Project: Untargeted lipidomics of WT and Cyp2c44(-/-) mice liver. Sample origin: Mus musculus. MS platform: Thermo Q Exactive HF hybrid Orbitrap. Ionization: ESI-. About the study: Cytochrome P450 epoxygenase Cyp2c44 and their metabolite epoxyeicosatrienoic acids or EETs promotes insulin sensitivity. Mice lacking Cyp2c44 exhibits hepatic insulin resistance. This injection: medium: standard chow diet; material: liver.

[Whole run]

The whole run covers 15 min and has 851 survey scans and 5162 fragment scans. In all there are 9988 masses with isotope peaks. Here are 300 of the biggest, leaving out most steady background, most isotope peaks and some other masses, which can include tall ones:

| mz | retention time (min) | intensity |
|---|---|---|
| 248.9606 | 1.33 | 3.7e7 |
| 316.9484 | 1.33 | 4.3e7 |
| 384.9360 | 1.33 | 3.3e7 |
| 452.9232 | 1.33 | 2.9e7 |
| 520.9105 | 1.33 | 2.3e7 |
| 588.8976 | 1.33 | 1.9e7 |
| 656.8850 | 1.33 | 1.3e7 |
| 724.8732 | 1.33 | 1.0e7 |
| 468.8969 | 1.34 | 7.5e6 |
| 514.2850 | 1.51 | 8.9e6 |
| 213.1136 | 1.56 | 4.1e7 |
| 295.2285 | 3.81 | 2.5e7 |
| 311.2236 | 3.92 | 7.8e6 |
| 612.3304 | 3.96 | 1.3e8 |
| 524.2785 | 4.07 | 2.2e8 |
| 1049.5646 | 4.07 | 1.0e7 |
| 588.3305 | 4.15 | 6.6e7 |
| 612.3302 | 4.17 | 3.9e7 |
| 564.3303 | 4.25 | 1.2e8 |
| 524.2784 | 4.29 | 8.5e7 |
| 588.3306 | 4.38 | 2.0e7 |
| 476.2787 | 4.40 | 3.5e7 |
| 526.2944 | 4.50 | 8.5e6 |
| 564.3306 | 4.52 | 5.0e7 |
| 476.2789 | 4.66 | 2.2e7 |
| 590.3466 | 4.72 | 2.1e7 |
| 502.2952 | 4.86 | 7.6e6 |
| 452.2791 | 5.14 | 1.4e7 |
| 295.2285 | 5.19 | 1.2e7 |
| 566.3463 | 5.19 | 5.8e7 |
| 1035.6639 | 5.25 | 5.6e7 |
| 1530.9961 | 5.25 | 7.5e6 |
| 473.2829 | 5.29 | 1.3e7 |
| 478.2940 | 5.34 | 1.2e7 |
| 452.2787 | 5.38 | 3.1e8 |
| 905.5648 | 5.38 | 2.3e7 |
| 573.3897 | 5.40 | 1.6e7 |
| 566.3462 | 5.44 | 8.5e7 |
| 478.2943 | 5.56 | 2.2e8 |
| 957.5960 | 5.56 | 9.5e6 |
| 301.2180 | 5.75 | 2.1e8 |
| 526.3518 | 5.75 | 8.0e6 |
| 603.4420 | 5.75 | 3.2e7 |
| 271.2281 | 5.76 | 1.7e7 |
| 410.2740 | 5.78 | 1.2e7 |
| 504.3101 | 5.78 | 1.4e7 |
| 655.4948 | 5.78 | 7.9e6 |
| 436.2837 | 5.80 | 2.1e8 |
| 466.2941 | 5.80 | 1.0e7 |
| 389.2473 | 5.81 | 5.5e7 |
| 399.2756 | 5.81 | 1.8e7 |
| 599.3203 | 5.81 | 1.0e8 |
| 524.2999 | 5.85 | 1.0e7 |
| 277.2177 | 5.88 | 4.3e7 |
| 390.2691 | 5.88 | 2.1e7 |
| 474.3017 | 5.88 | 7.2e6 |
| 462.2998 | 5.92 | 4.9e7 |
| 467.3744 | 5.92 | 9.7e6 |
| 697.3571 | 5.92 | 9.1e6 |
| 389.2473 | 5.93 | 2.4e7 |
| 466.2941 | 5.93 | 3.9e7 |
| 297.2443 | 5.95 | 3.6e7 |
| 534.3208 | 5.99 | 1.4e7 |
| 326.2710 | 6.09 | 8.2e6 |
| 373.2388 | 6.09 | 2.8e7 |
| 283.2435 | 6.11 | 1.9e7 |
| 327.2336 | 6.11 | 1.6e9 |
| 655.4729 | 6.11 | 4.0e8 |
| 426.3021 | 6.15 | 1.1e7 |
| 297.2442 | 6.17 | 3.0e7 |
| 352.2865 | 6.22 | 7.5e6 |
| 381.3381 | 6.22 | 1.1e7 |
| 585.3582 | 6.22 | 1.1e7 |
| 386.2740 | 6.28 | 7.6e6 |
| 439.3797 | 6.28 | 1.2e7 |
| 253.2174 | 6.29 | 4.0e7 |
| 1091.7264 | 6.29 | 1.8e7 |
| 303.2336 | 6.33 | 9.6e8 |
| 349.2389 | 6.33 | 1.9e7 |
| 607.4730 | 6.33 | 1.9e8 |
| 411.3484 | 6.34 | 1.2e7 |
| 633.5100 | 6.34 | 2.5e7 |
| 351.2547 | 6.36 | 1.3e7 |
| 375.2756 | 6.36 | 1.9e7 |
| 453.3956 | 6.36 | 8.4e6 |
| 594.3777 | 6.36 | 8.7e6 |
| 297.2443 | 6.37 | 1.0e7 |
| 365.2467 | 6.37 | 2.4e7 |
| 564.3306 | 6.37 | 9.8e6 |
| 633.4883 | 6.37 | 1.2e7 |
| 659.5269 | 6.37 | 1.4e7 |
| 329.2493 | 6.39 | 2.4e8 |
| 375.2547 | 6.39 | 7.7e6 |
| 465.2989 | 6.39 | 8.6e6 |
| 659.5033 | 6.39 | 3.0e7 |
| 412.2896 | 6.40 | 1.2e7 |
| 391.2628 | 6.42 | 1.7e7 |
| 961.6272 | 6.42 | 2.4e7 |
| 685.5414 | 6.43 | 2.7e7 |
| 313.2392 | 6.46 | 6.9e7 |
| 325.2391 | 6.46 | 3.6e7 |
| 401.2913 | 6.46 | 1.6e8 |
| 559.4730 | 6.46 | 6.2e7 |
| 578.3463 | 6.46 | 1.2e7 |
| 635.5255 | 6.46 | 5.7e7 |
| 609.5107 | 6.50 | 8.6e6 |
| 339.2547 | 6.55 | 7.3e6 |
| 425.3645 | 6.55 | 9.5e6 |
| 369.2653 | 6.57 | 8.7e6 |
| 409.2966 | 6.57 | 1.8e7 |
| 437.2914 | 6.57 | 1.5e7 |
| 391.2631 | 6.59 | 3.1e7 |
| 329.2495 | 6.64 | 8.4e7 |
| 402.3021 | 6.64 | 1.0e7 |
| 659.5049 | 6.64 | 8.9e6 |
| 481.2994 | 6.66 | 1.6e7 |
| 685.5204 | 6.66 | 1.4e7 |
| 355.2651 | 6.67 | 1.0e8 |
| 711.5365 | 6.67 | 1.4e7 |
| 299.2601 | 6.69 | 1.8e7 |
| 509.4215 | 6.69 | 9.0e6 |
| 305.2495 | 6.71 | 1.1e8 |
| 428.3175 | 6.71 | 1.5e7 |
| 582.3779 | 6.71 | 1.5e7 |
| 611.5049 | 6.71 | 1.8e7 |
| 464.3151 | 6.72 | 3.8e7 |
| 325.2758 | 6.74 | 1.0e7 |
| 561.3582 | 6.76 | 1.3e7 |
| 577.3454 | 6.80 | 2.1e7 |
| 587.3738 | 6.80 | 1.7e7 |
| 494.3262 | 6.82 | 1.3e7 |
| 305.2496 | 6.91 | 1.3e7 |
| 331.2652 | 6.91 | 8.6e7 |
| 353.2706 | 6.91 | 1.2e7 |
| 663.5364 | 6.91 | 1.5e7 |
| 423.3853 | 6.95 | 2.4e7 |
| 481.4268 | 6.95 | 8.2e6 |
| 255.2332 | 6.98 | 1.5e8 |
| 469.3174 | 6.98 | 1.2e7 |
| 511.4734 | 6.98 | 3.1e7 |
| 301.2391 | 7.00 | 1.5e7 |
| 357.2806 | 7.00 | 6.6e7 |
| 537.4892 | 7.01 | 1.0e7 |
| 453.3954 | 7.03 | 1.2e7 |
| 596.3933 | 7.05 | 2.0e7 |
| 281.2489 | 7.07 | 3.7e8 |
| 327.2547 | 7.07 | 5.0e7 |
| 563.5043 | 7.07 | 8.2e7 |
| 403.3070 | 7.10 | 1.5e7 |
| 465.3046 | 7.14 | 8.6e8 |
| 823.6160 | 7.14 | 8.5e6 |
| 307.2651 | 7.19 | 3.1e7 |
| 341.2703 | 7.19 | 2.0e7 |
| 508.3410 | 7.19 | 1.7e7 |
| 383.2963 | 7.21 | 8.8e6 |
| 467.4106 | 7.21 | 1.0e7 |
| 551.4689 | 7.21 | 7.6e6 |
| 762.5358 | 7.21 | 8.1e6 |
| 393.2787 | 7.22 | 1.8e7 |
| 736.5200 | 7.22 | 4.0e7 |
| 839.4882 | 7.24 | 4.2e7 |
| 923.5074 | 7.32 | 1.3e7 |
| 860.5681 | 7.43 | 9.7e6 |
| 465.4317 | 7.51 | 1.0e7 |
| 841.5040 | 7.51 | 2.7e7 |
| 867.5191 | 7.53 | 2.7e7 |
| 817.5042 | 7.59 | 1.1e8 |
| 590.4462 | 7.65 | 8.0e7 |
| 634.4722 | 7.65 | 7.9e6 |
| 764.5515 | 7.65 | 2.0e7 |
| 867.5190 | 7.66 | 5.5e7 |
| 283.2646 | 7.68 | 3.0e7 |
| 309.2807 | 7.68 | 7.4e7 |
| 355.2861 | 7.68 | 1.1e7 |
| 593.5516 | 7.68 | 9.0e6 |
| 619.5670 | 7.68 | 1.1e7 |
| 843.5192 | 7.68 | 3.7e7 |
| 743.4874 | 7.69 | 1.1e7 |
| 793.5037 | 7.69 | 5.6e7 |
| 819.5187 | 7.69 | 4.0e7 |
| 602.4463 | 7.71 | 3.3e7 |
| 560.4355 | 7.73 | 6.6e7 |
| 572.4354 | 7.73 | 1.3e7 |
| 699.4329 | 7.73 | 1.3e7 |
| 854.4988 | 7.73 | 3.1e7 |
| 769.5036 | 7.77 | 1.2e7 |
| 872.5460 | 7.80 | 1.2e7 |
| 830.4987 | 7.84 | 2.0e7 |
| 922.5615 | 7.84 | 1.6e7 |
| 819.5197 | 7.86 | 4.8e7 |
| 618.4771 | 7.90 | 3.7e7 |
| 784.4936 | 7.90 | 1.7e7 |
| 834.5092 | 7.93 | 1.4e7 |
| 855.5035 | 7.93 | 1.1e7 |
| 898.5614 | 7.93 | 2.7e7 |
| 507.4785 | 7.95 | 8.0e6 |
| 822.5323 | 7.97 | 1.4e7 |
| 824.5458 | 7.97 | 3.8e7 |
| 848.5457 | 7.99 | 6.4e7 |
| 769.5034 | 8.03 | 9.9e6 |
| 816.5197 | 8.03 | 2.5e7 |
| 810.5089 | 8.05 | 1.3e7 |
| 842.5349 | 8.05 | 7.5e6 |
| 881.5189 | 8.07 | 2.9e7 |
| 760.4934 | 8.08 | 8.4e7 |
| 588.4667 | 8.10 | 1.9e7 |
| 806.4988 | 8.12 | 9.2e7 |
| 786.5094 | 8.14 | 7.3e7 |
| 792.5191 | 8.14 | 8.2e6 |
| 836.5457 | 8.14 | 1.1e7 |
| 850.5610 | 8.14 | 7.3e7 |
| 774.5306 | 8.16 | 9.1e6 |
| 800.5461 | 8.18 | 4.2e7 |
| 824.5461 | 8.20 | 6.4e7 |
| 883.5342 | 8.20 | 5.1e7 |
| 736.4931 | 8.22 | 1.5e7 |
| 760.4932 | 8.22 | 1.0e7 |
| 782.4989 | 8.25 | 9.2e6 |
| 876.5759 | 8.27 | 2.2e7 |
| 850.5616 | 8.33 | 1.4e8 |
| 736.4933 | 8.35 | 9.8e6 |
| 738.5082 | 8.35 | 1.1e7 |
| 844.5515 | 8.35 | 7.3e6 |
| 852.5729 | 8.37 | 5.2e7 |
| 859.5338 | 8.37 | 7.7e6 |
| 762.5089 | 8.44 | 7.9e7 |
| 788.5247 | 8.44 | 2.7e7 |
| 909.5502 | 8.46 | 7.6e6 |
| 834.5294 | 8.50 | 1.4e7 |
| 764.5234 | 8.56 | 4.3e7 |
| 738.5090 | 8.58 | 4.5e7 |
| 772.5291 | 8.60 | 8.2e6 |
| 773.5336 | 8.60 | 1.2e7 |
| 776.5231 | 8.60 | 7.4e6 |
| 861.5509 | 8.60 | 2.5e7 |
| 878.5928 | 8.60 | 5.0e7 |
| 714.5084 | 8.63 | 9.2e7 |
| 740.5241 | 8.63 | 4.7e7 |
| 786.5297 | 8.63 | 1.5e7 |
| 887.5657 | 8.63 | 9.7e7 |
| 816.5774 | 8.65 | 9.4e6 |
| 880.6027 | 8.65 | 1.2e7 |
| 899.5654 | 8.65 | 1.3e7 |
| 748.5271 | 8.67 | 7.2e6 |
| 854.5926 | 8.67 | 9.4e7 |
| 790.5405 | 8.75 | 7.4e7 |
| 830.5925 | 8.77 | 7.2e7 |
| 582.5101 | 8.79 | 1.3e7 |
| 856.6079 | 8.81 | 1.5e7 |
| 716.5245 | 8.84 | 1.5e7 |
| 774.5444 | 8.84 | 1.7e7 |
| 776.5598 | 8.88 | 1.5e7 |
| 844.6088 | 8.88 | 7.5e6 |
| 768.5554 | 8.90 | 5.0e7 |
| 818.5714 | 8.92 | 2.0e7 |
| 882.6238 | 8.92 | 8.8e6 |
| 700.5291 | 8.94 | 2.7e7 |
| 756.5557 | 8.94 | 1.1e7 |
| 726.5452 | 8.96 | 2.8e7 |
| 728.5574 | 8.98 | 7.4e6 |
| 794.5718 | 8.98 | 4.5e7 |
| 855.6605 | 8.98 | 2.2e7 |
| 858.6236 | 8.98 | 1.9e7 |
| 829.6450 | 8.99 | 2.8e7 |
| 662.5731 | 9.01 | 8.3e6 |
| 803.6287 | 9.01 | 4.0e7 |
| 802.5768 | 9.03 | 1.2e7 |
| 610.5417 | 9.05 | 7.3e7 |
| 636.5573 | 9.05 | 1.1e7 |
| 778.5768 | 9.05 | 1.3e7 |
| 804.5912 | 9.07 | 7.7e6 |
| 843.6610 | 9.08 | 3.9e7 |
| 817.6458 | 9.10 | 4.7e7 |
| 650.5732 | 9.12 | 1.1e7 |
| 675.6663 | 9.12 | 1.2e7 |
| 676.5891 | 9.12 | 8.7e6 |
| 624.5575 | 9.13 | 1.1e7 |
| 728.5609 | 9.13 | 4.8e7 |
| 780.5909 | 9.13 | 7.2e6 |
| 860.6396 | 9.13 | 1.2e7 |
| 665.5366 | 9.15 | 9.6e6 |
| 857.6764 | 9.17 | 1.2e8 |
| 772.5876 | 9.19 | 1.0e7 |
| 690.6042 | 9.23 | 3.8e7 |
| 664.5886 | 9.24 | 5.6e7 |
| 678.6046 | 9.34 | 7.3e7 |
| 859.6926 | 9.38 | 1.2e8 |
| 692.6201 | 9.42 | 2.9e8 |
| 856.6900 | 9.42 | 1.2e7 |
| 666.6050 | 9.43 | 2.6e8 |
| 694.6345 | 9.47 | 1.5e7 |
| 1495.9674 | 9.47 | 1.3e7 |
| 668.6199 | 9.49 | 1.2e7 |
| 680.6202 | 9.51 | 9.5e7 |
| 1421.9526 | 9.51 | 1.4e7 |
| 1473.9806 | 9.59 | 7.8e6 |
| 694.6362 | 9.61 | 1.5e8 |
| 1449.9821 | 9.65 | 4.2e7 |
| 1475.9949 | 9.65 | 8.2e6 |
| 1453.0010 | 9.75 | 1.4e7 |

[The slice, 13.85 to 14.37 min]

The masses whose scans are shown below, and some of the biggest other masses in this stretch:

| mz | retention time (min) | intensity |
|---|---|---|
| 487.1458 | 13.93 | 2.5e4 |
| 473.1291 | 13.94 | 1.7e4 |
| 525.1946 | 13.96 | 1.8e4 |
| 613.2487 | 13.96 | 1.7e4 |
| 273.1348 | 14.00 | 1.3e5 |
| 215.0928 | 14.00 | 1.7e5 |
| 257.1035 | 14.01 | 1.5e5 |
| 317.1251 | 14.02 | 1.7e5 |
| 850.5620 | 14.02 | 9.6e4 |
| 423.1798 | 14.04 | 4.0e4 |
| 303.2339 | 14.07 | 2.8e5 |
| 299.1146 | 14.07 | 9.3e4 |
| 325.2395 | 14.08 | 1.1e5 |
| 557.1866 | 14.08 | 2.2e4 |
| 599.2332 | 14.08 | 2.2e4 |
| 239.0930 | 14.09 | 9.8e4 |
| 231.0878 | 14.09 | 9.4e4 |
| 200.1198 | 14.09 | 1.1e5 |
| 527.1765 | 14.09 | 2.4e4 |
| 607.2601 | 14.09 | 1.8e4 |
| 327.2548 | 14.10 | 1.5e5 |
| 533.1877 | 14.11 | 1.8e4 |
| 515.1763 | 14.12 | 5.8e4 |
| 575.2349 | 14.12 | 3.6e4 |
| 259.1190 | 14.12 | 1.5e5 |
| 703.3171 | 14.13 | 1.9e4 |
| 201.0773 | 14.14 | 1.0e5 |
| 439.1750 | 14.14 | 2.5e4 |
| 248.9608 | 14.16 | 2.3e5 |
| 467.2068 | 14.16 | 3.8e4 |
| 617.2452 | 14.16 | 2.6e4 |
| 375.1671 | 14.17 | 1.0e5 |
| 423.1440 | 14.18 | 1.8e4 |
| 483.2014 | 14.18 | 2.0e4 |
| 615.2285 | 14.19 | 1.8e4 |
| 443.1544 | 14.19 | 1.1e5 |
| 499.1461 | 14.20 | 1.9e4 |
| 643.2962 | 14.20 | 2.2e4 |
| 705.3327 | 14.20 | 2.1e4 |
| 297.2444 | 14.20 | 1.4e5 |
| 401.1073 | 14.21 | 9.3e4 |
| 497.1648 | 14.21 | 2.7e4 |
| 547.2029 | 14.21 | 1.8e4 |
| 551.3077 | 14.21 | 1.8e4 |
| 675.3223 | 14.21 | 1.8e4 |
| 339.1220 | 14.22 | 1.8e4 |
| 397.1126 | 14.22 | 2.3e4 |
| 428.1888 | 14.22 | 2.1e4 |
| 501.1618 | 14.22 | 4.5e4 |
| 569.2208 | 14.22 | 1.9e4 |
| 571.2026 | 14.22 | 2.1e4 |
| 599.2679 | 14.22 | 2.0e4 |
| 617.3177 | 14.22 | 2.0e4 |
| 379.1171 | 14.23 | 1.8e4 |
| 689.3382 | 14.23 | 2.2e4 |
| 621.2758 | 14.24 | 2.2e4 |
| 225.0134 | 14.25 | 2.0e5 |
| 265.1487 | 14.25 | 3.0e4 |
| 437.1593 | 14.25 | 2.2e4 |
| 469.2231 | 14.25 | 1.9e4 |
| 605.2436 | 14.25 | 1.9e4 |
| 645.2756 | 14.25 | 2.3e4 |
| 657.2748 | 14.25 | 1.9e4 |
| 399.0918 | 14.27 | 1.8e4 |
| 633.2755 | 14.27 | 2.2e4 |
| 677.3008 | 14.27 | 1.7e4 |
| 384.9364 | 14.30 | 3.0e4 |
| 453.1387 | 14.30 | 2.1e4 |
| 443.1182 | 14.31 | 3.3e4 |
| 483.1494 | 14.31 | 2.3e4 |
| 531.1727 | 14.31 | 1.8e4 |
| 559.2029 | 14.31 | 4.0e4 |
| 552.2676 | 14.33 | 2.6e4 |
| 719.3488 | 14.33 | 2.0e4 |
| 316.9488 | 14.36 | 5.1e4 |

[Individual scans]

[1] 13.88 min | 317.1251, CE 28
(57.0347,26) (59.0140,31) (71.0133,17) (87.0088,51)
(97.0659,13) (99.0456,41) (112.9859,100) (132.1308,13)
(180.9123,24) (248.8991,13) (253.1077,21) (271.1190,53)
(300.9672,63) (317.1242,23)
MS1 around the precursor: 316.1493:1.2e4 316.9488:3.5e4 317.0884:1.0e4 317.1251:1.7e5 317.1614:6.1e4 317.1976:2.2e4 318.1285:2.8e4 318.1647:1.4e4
Tentative composition C14H21O8-. Another ion of the same compound would help confirm this. (p = 0.84).
Fragment ions: 317.1242 C14H21O8- (precursor) | 271.1190 C13H19O6- (loss of CH2O2) | 253.1077 C13H17O5- (loss of CH2O2 + H2O) | 99.0456 C5H7O2- | 97.0659 C6H9O- | 87.0088 C3H3O3- | 71.0133 C3H3O2- | 59.0140 C2H3O2- | 57.0347 C3H5O-

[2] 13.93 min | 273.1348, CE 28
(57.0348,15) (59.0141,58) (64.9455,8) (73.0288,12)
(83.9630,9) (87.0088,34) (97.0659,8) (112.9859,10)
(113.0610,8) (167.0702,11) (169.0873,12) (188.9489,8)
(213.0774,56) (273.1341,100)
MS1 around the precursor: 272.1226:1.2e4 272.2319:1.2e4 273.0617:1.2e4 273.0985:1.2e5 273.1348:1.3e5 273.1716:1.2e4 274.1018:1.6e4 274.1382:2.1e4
Ion formula C13H21O6-; adduct and structure open. (p = 1.00).
Fragment ions: 273.1341 C13H21O6- (precursor) | 213.0774 C10H13O5- (loss of C3H8O) | 169.0873 C9H13O3- | 113.0610 C6H9O2- | 97.0659 C6H9O- | 87.0088 C3H3O3- | 73.0288 C3H5O2- | 59.0141 C2H3O2- | 57.0348 C3H5O-

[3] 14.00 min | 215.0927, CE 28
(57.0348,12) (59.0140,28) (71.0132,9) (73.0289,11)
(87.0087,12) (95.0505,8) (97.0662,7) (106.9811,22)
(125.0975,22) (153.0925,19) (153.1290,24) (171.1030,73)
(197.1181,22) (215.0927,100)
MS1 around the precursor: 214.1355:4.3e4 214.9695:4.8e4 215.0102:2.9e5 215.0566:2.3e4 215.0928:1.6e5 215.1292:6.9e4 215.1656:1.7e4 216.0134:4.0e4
Ion formula C10H15O5-; adduct and structure open. (p = 1.00).
Fragment ions: 215.0927 C10H15O5- (precursor) | 171.1030 C9H15O3- (loss of CO2) | 153.0925 C9H13O2- (loss of CH2O3) | 125.0975 C8H13O- (loss of C2H2O4) | 97.0662 C6H9O- | 95.0505 C6H7O- | 87.0087 C3H3O3- | 73.0289 C3H5O2- | 71.0132 C3H3O2- | 59.0140 C2H3O2- | 57.0348 C3H5O-

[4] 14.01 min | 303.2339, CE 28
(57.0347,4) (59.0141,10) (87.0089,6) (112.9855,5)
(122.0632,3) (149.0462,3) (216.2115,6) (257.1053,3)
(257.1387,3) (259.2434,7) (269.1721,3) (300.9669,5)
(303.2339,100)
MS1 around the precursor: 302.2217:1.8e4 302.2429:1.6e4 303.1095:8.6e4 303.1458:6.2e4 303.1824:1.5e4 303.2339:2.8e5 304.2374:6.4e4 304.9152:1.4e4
Ion formula C20H31O2-; adduct and structure open. This scan alone may not settle the call.

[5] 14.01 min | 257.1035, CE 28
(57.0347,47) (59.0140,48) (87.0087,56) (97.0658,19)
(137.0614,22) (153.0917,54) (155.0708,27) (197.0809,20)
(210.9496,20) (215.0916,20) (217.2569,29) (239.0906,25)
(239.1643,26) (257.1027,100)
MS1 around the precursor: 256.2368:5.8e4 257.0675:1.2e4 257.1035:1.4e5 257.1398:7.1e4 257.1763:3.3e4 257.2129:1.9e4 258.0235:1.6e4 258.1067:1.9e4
Ion formula C12H17O6-; adduct and structure open. This scan alone may not settle the call. (p = 0.97) The spectrum may be mixed.
Fragment ions: 257.1027 C12H17O6- (precursor) | 155.0708 C8H11O3- | 153.0917 C9H13O2- | 137.0614 C8H9O2- | 97.0658 C6H9O- | 87.0087 C3H3O3- | 59.0140 C2H3O2- | 57.0347 C3H5O-

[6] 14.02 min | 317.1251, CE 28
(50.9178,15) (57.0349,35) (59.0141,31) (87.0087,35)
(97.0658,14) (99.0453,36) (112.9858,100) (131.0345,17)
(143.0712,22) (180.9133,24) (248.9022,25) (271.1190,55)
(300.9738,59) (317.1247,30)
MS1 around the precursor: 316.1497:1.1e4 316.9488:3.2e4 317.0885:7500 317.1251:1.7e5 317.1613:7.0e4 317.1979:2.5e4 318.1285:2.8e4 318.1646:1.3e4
Tentative composition C14H21O8-. Another ion of the same compound would help confirm this. (p = 0.55) The spectrum may be mixed.
Fragment ions: 317.1247 C14H21O8- (precursor) | 271.1190 C13H19O6- (loss of CH2O2) | 143.0712 C7H11O3- | 131.0345 C5H7O4- | 99.0453 C5H7O2- | 97.0658 C6H9O- | 87.0087 C3H3O3- | 59.0141 C2H3O2- | 57.0349 C3H5O-

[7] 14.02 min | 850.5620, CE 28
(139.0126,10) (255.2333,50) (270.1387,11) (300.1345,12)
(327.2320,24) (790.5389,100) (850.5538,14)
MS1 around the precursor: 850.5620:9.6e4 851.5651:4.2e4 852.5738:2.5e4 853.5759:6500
PC 16:0_22:6, C46H80NO8P, [M+HCOO]-; phosphatidylcholine by its class-specific fragments.
Fragment ions: 850.5538 C47H81NO10P- (precursor) | 790.5389 C45H77NO8P- (loss of C2H4O2) | 270.1387 C14H23O3P-• | 255.2333 C16H31O2-

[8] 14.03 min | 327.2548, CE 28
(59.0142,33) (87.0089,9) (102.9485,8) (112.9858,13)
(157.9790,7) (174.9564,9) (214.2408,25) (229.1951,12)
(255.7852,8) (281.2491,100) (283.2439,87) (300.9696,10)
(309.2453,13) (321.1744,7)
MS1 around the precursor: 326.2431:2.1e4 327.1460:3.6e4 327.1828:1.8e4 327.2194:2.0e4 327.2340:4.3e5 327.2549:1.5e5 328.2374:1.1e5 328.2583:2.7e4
Tentative composition C19H35O4-. The call may need more than this one scan. The spectrum may be mixed.

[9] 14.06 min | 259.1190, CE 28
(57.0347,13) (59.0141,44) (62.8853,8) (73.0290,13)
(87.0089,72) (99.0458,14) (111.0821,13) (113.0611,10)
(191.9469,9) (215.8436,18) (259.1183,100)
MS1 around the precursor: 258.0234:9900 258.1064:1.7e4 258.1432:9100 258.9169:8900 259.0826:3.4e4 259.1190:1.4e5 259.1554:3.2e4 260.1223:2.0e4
Ion formula C12H19O6-; adduct and structure open. (p = 1.00).
Fragment ions: 259.1183 C12H19O6- (precursor) | 113.0611 C6H9O2- | 111.0821 C7H11O- | 99.0458 C5H7O2- | 87.0089 C3H3O3- | 73.0290 C3H5O2- | 59.0141 C2H3O2- | 57.0347 C3H5O-

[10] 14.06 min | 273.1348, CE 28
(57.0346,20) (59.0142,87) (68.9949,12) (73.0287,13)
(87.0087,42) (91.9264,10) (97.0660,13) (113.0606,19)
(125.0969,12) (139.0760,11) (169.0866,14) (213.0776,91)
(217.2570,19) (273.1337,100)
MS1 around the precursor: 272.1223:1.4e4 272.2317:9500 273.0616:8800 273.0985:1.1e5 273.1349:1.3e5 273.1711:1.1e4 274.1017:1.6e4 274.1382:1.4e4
Ion formula C13H21O6-; adduct and structure open. (p = 1.00).
Fragment ions: 273.1337 C13H21O6- (precursor) | 213.0776 C10H13O5- (loss of C3H8O) | 169.0866 C9H13O3- | 139.0760 C8H11O2- | 125.0969 C8H13O- | 113.0606 C6H9O2- | 97.0660 C6H9O- | 87.0087 C3H3O3- | 73.0287 C3H5O2- | 59.0142 C2H3O2- | 57.0346 C3H5O-

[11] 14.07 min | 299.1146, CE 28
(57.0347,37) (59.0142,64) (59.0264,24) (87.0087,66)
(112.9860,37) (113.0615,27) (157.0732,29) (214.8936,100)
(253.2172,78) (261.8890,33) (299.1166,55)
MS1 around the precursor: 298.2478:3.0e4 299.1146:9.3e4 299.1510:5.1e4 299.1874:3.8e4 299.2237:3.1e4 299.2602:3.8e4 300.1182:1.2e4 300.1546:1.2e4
Tentative composition C14H19O7-. Another ion of the same compound would help confirm this. The spectrum may be mixed.

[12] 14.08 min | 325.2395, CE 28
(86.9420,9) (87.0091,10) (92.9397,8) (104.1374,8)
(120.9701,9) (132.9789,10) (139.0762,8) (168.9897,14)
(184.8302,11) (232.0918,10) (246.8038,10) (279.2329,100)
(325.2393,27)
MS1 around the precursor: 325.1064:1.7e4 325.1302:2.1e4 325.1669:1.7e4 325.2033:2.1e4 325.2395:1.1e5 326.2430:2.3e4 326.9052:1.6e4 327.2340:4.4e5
Ion formula C19H33O4-; adduct and structure open. (p = 0.93).
Fragment ions: 325.2393 C19H33O4- (precursor) | 279.2329 C18H31O2- (loss of CH2O2) | 139.0762 C8H11O2- | 87.0091 C3H3O3-

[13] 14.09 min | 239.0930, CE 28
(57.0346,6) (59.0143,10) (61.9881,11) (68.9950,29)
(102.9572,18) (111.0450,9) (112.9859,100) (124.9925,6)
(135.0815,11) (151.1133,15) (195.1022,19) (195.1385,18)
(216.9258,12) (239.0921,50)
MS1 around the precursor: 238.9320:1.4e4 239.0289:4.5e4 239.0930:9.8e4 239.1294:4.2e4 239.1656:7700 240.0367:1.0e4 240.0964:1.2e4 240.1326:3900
Tentative composition C12H15O5-. Another ion of the same compound would help confirm this. Some main peaks are unassigned, so the spectrum may be mixed. The spectrum may be mixed.

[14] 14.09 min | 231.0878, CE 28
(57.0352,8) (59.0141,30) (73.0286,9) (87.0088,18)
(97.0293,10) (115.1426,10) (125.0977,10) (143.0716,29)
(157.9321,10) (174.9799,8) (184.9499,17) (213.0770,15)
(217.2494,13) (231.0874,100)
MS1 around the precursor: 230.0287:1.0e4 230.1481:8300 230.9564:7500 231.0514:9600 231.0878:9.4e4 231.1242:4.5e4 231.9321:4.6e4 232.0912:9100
Ion formula C10H15O6-; adduct and structure open. (p = 0.99).
Fragment ions: 231.0874 C10H15O6- (precursor) | 213.0770 C10H13O5- (loss of H2O) | 143.0716 C7H11O3- (loss of C3H4O3) | 125.0977 C8H13O- | 97.0293 C5H5O2- | 87.0088 C3H3O3- | 73.0286 C3H5O2- | 59.0141 C2H3O2- | 57.0352 C3H5O-

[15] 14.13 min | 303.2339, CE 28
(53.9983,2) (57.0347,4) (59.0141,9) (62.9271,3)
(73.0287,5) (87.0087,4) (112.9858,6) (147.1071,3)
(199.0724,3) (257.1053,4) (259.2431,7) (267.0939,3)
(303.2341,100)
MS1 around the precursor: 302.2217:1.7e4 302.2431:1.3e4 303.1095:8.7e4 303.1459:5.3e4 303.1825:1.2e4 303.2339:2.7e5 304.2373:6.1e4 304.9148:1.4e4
Tentative composition C20H31O2-.

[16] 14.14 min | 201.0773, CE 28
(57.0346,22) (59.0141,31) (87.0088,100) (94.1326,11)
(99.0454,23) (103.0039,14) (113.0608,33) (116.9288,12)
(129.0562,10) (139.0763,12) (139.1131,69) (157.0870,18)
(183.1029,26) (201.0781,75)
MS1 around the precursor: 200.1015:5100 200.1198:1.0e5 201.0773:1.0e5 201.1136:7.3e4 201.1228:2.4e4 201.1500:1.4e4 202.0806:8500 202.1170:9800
Tentative composition C9H13O5-. This scan alone may not settle the call. (p = 0.83) The spectrum may be mixed.
Fragment ions: 201.0781 C9H13O5- (precursor) | 157.0870 C8H13O3- (loss of CO2) | 139.0763 C8H11O2- (loss of CH2O3) | 129.0562 C6H9O3- (loss of C3H4O2) | 113.0608 C6H9O2- (loss of C3H4O3) | 103.0039 C3H3O4- (loss of C6H10O) | 99.0454 C5H7O2- | 87.0088 C3H3O3- | 59.0141 C2H3O2- | 57.0346 C3H5O-

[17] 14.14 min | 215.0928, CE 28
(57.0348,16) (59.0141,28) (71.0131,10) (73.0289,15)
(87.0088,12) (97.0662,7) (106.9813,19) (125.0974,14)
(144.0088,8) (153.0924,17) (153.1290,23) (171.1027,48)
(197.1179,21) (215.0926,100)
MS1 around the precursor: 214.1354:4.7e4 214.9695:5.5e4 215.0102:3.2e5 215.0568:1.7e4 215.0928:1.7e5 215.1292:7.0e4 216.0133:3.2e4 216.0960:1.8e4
Ion formula C10H15O5-; adduct and structure open. (p = 1.00).
Fragment ions: 215.0926 C10H15O5- (precursor) | 171.1027 C9H15O3- (loss of CO2) | 153.0924 C9H13O2- (loss of CH2O3) | 125.0974 C8H13O- (loss of C2H2O4) | 97.0662 C6H9O- | 87.0088 C3H3O3- | 73.0289 C3H5O2- | 71.0131 C3H3O2- | 59.0141 C2H3O2- | 57.0348 C3H5O-

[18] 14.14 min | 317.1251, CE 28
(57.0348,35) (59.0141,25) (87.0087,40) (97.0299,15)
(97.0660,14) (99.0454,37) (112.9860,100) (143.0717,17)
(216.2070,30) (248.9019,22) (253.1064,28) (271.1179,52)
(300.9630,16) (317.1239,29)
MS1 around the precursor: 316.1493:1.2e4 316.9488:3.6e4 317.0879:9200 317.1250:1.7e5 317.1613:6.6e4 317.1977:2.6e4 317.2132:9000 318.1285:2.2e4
Ion formula C14H21O8-; adduct and structure open. Another ion of the same compound would help confirm this.

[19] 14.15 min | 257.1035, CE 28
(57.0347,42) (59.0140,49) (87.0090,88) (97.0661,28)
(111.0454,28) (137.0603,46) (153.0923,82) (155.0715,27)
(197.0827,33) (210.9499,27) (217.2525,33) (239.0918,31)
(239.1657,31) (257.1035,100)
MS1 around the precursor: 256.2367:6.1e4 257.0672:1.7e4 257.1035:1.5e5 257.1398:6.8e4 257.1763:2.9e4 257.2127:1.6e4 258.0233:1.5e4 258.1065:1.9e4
Ion formula C12H17O6-; adduct and structure open. (p = 0.99).
Fragment ions: 257.1035 C12H17O6- (precursor) | 197.0827 C10H13O4- (loss of C2H4O2) | 155.0715 C8H11O3- | 153.0923 C9H13O2- | 137.0603 C8H9O2- | 111.0454 C6H7O2- | 97.0661 C6H9O- | 87.0090 C3H3O3- | 59.0140 C2H3O2- | 57.0347 C3H5O-

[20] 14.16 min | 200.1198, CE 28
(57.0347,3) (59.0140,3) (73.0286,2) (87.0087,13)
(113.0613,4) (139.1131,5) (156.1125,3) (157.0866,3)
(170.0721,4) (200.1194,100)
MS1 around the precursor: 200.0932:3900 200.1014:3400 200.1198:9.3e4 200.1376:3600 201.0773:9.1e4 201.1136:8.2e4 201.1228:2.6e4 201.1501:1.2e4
Fragments with one fitting formula: 170.0721 C10H8N3-, 139.1131 C9H15O-.

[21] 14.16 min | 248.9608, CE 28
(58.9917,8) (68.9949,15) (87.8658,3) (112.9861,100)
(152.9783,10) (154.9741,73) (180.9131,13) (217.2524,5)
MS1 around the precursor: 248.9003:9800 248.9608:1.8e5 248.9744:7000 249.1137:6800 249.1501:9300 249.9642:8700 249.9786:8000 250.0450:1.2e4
Likely inorganic or metal-containing ion. (p = 0.80)

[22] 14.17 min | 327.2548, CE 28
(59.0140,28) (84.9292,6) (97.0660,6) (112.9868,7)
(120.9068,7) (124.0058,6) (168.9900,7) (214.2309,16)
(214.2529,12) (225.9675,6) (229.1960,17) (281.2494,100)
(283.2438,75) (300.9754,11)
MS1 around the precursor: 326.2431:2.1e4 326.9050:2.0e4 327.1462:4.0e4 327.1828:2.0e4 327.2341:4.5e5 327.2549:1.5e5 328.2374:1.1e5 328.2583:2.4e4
Ion formula C19H35O4-; adduct and structure open. (p = 1.00).
Fragment ions: 281.2494 C18H33O2- (loss of CH2O2) | 229.1960 C17H25- | 97.0660 C6H9O- | 59.0140 C2H3O2-

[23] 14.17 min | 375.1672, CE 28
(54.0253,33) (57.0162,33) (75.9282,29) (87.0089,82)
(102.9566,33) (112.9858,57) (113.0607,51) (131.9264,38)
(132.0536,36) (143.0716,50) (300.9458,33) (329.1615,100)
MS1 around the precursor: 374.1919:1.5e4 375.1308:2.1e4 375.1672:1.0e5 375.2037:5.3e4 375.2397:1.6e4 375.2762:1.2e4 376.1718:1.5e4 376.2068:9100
Tentative composition C17H27O9-. This scan alone may not settle the call. The spectrum may be mixed.

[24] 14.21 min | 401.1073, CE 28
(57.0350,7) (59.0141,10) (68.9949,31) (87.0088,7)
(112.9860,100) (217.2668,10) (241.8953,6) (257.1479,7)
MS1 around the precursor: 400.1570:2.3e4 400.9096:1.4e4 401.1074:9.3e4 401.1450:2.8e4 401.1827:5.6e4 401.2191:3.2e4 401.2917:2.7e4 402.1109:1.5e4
Ion formula C15H20F3O9-; adduct and structure open. Another ion of the same compound would help confirm this. (p = 0.93).
Fragment ions: 112.9860 C2F3O2- | 87.0088 C3H3O3- | 68.9949 CF3- | 59.0141 C2H3O2- | 57.0350 C3H5O-

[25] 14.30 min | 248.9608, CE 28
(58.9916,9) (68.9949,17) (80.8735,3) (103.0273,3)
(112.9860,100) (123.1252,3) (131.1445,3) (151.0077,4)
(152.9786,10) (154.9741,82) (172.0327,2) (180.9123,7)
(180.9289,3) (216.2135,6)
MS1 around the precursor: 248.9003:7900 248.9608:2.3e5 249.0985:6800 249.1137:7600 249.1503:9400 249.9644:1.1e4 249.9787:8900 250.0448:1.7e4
Likely inorganic or metal-containing ion. (p = 0.80)

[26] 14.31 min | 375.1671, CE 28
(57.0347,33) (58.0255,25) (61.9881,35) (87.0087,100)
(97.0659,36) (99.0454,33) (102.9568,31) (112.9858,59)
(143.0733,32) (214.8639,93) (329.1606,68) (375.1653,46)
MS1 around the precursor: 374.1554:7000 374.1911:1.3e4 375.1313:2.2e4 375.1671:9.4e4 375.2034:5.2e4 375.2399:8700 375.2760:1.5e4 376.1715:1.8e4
Tentative composition C17H27O9-. This scan alone may not settle the call. The spectrum may be mixed.

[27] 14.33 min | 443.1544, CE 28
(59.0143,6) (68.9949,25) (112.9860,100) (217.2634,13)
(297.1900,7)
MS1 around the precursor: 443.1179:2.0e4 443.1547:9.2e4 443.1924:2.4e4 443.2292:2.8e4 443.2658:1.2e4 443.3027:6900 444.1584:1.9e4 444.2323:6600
Tentative composition C18H28NaO11-. Another ion of the same compound would help confirm this. (p = 0.55) The spectrum may be mixed.
Fragment ions: 112.9860 C2H2NaO4- | 59.0143 C2H3O2-

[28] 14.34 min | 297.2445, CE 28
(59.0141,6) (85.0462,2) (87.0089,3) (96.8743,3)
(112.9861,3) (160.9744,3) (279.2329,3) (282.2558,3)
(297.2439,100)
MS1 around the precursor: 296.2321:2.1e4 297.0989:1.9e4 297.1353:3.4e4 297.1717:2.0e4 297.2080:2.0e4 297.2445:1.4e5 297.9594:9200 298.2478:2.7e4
Tentative composition C18H33O3-.

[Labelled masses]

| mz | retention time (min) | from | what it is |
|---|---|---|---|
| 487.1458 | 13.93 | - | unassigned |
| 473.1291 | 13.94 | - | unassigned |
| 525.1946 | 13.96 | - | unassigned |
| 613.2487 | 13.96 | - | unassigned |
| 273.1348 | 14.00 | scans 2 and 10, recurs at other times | C13H21O6- (perhaps background, or a peak's tail) |
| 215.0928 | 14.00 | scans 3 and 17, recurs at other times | C10H15O5- (perhaps background, or a peak's tail) |
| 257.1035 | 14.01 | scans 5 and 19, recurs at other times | probably C12H17O6- (the spectrum may be mixed) (perhaps background, or a peak's tail) |
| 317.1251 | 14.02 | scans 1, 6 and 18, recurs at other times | tentatively C14H21O8- (perhaps background, or a peak's tail) |
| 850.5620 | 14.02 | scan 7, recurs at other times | PC 16:0_22:6, C46H80NO8P [M+HCOO]- (perhaps background, or a peak's tail) |
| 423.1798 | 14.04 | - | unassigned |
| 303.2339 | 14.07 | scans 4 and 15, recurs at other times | probably C20H31O2- (perhaps background, or a peak's tail) |
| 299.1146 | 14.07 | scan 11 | tentatively C14H19O7- (the spectrum may be mixed) |
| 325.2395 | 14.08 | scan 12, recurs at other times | C19H33O4- (perhaps background, or a peak's tail) |
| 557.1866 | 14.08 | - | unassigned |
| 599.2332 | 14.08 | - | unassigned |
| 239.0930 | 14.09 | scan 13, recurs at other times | tentatively C12H15O5- (the spectrum may be mixed) (perhaps background, or a peak's tail) |
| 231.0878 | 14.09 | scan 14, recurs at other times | C10H15O6- (perhaps background, or a peak's tail) |
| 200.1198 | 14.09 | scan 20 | unassigned |
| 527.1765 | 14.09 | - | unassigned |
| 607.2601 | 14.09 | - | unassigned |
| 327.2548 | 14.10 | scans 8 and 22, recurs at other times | tentatively C19H35O4- (the spectrum may be mixed) (perhaps background, or a peak's tail) |
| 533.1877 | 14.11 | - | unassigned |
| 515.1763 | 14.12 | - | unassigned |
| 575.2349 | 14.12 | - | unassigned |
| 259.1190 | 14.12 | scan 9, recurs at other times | C12H19O6- (perhaps background, or a peak's tail) |
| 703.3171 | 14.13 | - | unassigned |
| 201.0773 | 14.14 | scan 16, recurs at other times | tentatively C9H13O5- (the spectrum may be mixed) (perhaps background, or a peak's tail) |
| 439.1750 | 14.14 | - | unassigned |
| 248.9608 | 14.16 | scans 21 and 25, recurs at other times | probably an inorganic or metal-containing ion (perhaps background, or a peak's tail) |
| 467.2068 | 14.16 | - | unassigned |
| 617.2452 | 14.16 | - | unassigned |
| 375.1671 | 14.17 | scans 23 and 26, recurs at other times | tentatively C17H27O9- (the spectrum may be mixed) (perhaps background, or a peak's tail) |
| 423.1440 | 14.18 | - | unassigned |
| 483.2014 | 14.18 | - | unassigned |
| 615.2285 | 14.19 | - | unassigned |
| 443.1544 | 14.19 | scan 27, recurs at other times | tentatively C18H28NaO11- (the spectrum may be mixed) (perhaps background, or a peak's tail) |
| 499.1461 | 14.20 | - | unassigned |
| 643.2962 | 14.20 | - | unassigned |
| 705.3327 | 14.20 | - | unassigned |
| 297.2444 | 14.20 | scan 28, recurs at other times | tentatively C18H33O3- (perhaps background, or a peak's tail) |
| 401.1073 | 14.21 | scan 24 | probably C15H20F3O9- |
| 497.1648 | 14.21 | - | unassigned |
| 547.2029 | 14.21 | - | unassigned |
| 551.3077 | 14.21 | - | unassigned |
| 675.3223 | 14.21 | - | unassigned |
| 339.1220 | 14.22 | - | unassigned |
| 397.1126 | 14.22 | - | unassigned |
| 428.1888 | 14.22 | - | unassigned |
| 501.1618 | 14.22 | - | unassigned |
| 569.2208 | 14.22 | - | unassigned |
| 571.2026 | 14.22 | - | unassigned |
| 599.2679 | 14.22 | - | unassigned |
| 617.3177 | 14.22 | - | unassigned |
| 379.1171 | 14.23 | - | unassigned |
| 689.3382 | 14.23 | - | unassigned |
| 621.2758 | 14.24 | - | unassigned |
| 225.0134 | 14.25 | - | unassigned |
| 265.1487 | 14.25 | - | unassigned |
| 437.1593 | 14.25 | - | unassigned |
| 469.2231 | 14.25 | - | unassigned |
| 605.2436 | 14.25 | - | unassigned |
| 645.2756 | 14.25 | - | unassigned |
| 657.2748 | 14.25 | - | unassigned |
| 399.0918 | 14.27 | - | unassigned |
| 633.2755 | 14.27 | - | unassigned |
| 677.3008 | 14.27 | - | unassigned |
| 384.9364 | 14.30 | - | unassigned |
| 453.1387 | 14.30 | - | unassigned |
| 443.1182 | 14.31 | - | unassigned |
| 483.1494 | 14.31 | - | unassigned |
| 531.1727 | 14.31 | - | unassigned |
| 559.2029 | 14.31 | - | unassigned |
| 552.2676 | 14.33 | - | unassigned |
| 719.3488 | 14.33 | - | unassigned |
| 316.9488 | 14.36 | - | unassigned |